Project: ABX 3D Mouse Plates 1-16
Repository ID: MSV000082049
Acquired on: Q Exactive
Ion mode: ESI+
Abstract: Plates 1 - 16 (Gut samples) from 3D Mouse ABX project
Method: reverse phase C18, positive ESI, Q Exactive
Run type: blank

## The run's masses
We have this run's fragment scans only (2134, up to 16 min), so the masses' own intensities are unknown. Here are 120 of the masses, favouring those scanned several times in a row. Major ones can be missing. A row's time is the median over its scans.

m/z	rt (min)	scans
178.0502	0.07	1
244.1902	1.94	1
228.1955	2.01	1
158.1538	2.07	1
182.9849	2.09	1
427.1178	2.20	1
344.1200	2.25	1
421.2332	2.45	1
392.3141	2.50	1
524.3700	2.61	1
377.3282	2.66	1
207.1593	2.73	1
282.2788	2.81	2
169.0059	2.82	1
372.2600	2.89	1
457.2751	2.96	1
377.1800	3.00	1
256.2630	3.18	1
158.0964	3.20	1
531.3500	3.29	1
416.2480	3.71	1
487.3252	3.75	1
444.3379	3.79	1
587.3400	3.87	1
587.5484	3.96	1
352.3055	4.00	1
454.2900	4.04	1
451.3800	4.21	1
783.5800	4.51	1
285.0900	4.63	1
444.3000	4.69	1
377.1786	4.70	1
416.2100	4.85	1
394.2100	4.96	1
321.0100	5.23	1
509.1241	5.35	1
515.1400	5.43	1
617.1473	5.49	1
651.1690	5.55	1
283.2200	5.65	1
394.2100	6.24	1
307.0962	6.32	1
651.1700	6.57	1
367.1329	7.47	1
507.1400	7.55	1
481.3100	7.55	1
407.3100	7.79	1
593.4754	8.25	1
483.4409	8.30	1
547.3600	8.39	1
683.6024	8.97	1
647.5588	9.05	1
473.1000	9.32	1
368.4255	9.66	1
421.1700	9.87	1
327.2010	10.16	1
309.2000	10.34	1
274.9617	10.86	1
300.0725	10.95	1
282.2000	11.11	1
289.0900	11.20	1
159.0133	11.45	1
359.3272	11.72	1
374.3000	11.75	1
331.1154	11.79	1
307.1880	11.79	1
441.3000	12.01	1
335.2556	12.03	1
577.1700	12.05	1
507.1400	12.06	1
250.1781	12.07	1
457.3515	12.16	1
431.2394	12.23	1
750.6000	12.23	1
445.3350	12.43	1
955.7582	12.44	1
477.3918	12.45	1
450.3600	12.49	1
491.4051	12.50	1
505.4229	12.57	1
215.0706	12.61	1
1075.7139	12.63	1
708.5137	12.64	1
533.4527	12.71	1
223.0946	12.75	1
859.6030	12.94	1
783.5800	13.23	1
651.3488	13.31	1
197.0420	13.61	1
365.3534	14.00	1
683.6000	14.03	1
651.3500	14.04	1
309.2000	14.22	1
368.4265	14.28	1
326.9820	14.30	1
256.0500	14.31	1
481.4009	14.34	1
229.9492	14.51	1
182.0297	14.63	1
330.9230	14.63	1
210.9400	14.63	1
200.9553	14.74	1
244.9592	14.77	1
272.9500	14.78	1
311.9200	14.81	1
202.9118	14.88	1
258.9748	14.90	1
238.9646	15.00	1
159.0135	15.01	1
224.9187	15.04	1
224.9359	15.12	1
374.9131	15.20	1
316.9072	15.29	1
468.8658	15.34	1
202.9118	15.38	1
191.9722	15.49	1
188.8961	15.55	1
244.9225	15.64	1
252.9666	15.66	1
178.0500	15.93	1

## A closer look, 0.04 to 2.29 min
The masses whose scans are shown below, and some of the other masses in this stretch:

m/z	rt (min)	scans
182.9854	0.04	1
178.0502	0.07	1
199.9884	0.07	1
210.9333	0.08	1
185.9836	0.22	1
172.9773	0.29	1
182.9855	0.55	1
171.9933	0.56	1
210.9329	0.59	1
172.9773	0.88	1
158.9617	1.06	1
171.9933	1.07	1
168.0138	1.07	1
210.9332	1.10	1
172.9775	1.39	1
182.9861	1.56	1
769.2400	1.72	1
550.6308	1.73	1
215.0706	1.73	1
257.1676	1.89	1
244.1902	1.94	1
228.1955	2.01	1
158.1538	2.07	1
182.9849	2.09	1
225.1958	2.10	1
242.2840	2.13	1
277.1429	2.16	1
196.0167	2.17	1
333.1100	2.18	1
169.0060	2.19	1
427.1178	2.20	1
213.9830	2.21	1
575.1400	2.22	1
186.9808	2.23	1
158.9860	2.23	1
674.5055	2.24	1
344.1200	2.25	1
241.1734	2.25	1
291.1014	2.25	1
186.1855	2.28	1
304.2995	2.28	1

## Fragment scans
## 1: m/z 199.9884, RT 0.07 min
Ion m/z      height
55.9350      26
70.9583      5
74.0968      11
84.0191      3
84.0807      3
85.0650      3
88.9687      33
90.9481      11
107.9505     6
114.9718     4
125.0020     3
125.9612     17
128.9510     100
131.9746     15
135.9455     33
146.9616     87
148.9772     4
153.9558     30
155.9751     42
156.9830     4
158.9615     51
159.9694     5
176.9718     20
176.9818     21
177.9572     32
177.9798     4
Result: Reads as inorganic or metal-containing ion.

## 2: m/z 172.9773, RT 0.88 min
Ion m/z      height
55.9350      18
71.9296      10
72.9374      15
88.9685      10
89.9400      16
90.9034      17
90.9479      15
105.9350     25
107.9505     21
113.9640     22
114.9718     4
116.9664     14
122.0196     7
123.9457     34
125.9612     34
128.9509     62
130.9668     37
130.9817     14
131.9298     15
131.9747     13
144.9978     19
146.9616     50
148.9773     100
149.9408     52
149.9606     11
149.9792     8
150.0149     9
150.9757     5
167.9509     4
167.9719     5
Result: Reads as inorganic or metal-containing ion.

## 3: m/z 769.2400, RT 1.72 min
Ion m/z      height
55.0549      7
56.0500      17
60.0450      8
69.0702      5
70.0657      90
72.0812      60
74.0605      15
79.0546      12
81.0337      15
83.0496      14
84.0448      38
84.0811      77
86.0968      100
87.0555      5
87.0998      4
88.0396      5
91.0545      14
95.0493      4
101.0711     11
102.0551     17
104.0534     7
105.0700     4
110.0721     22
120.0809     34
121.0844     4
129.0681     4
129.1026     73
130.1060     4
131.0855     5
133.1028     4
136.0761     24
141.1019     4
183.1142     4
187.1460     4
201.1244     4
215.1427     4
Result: Small ions: 120.0809 C8H10N+, 102.0551 C4H8NO2+, 101.0711 C4H9N2O+, 91.0545 C7H7+, 88.0396 C3H6NO2+, 87.0555 C3H7N2O+, 86.0968 C5H12N+, 84.0811 C5H10N+, 84.0448 C4H6NO+, 83.0496 C5H7O+, 79.0546 C6H7+, 74.0605 C3H8NO+, 72.0812 C4H10N+, 70.0657 C4H8N+, 60.0450 C2H6NO+, 56.0500 C3H6N+, 55.0549 C4H7+. Possible markers: 120.0809 (phenylalanine immonium), 86.0968 (leucine or isoleucine immonium), 84.0811 (lysine or pipecolate immonium). No confident formula. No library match.

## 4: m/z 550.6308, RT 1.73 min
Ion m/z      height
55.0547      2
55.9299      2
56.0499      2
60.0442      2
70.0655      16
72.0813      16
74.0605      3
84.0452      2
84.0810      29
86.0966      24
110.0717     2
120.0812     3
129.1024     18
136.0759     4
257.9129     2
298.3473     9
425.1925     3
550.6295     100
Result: Small ions: 120.0812 C8H10N+, 86.0966 C5H12N+, 84.0810 C5H10N+, 84.0452 C4H6NO+, 74.0605 C3H8NO+, 72.0813 C4H10N+, 70.0655 C4H8N+, 60.0442 C2H6NO+, 56.0499 C3H6N+, 55.0547 C4H7+. Possible markers: 86.0966 (leucine or isoleucine immonium), 84.0810 (lysine or pipecolate immonium), 70.0655 (proline immonium). No confident formula. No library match.

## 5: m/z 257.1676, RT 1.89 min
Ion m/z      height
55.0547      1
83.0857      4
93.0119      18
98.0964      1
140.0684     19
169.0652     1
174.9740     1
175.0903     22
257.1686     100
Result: C13H25N2OS+; most likely C13H24N2OS as [M+H]+. No structure assigned.
Annotated peaks:
- 83.0857 C6H11+ (loss of C7H14N2OS)
- 175.0903 C7H15N2OS+ (loss of C6H10)
- 257.1686 C13H25N2OS+ (precursor)
Possible structures for C13H24N2OS [M+H]+ (probability):
- 9% ON(C(=S)NC1CCCCC1)C1CCCCC1
- 3% OSC(=NC1CCCCC1)NC1CCCCC1 (in silico)
- 88% none of these

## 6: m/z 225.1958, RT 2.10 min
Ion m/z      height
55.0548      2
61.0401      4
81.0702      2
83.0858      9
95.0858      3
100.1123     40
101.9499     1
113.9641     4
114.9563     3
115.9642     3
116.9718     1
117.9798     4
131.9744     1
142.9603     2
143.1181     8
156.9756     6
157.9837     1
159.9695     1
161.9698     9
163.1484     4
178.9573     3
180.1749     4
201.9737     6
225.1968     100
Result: [M+H]+ of C13H24N2O; best candidate, uncertain: Dicyclohexylurea, O=C(NC1CCCCC1)NC1CCCCC1.
Annotated peaks:
- 81.0702 C6H9+ (loss of C7H16N2O)
- 83.0858 C6H11+ (loss of C7H14N2O)
- 95.0858 C7H11+ (loss of C6H14N2O)
- 100.1123 C6H14N+ (loss of C7H11NO)
- 143.1181 C7H15N2O+ (loss of C6H10)
- 163.1484 C12H19+ (loss of CH6N2O)
- 180.1749 C12H22N+ (loss of CH3NO)
- 225.1968 C13H25N2O+ (precursor)
Possible structures for C13H24N2O [M+H]+ (probability):
- 61% Dicyclohexylurea, O=C(NC1CCCCC1)NC1CCCCC1
- 39% none of these

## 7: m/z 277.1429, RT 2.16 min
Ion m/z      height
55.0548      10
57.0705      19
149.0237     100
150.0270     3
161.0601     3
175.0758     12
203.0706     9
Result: C16H21O4+; most likely C16H20O4 as [M+H]+. No structure assigned. Likely class: Benzene and substituted derivatives.
Annotated peaks:
- 55.0548 C4H7+
- 57.0705 C4H9+
- 149.0237 C8H5O3+ (loss of C8H16O)
- 175.0758 C11H11O2+ (loss of C5H10O2)
- 203.0706 C12H11O3+ (loss of C4H10O)
Possible structures for C16H20O4 [M+H]+ (probability):
- 9% Phthalic acid, isobutyl 2-methylallyl ester, C=C(C)COC(=O)c1ccccc1C(=O)OCC(C)C
- 4% C=C(C)COC(=O)c1ccccc1C(=O)OCCCC (in silico)
- 87% none of these

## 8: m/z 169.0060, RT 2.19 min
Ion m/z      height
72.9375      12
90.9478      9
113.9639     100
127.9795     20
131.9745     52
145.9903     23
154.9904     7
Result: Reads as inorganic or metal-containing ion.

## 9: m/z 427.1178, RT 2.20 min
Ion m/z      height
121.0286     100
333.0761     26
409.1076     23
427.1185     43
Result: Ion formula probably C26H19O6+.
Annotated peaks:
- 333.0761 C20H13O5+ (loss of C6H6O)
- 409.1076 C26H17O5+ (loss of H2O)
- 427.1185 C26H19O6+ (precursor)

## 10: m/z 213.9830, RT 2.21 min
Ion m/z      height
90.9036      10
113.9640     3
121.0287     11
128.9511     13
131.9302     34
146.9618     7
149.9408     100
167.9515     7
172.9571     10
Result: Reads as inorganic or metal-containing ion.

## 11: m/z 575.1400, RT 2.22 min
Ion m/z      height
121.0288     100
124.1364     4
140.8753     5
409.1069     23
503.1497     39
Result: Ion formula probably C27H27O14+.
Annotated peaks:
- 409.1069 C26H17O5+

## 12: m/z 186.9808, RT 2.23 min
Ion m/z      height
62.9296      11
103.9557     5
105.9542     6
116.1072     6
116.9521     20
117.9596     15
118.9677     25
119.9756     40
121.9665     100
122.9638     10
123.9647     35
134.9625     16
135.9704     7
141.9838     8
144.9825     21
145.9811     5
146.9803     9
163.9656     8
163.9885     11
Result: Reads as inorganic or metal-containing ion.

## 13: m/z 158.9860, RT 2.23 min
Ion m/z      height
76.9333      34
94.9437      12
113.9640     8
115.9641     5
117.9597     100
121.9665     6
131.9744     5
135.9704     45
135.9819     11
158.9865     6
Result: Reads as inorganic or metal-containing ion.

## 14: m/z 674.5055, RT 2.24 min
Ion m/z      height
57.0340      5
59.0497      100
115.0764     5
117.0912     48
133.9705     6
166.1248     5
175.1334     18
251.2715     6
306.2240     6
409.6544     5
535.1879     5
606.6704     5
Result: PPG (11), CC(O)COC(C)COC(C)COC(C)COC(C)COC(C)COC(C)COC(C)COC(C)COC(C)COC(C)CO; C33H68O12, [M+NH4]+. No standard was run. Likely class: Organooxygen compounds.
Annotated peaks:
- 57.0340 C3H5O+
- 59.0497 C3H7O+
- 115.0764 C6H11O2+
- 117.0912 C6H13O2+
- 175.1334 C9H19O3+
- 306.2240 C22H28N+
Possible structures for C33H68O12 [M+NH4]+ (probability):
- 92% PPG (11), CC(O)COC(C)COC(C)COC(C)COC(C)COC(C)COC(C)COC(C)COC(C)COC(C)COC(C)CO
- 8% none of these

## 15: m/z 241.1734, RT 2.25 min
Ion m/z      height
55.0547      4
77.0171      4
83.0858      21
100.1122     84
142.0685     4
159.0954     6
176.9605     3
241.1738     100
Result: C13H24N2S, seen as [M+H]+. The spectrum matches N,N'-Dicyclohexylthiourea, S=C(NC1CCCCC1)NC1CCCCC1 (MSI level 2).
Annotated peaks:
- 55.0547 C4H7+ (loss of C9H18N2S)
- 83.0858 C6H11+ (loss of C7H14N2S)
- 100.1122 C6H14N+ (loss of C7H11NS)
- 142.0685 C7H12NS+ (loss of C6H13N)
- 159.0954 C7H15N2S+ (loss of C6H10)
- 241.1738 C13H25N2S+ (precursor)

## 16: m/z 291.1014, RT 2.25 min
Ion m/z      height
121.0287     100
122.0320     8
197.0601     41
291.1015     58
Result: C19H15O3+; most likely C19H14O3 as [M+H]+. No structure assigned. Likely class: Benzene and substituted derivatives.
Annotated peaks:
- 197.0601 C13H9O2+ (loss of C6H6O)
- 291.1015 C19H15O3+ (precursor)
Possible structures for C19H14O3 [M+H]+ (probability):
- 13% (4-hydroxyphenyl)-(4-phenoxyphenyl)methanone, O=C(c1ccc(O)cc1)c1ccc(Oc2ccccc2)cc1
- 10% (4-hydroxyphenyl)-[4-(4-hydroxyphenyl)phenyl]methanone, O=C(c1ccc(O)cc1)c1ccc(-c2ccc(O)cc2)cc1
- 5% (2-hydroxyphenyl)-(4-phenoxyphenyl)methanone, O=C(c1ccc(Oc2ccccc2)cc1)c1ccccc1O
- 3% (4-hydroxyphenyl)-(4-hydroxy-3-phenylphenyl)methanone, O=C(c1ccc(O)cc1)c1ccc(O)c(-c2ccccc2)c1
- 69% none of these

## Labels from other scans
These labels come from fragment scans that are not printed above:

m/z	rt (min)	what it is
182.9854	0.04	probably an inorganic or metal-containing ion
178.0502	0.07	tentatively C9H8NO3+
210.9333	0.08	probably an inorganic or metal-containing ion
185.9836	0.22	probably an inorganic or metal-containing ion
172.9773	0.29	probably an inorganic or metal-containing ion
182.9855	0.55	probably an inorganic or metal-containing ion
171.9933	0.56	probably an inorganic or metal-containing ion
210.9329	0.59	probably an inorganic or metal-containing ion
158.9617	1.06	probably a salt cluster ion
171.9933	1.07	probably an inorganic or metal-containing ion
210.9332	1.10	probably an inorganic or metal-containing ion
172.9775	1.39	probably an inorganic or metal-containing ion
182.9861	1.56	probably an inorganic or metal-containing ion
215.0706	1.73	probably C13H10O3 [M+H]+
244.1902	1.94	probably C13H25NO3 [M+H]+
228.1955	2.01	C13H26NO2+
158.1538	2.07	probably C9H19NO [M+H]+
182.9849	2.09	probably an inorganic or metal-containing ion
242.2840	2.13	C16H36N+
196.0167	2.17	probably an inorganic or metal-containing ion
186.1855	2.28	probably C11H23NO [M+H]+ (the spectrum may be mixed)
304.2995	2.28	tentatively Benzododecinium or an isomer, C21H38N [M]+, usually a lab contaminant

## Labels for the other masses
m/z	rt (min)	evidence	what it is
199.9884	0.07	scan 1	probably an inorganic or metal-containing ion
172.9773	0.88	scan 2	probably an inorganic or metal-containing ion
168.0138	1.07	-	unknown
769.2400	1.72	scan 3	unknown
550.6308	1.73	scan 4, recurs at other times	unknown (perhaps background, or a peak's tail)
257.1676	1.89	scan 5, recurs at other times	probably C13H24N2OS [M+H]+ (perhaps background, or a peak's tail)
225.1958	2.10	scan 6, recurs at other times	tentatively Dicyclohexylurea, C13H24N2O [M+H]+, usually a lab contaminant (perhaps background, or a peak's tail)
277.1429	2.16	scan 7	probably C16H20O4 [M+H]+
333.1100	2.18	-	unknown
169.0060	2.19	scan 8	probably an inorganic or metal-containing ion
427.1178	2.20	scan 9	tentatively C26H19O6+
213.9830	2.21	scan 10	probably an inorganic or metal-containing ion
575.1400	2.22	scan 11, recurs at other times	tentatively C27H27O14+ (perhaps background, or a peak's tail)
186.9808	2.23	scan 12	probably an inorganic or metal-containing ion
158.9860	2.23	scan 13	probably an inorganic or metal-containing ion
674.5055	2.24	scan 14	PPG (11), C33H68O12 [M+NH4]+, usually a lab contaminant
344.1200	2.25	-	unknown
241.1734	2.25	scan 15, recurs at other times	putatively N,N'-Dicyclohexylthiourea, C13H24N2S [M+H]+, usually a lab contaminant (perhaps background, or a peak's tail)
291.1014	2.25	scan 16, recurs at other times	probably C19H14O3 [M+H]+ (perhaps background, or a peak's tail)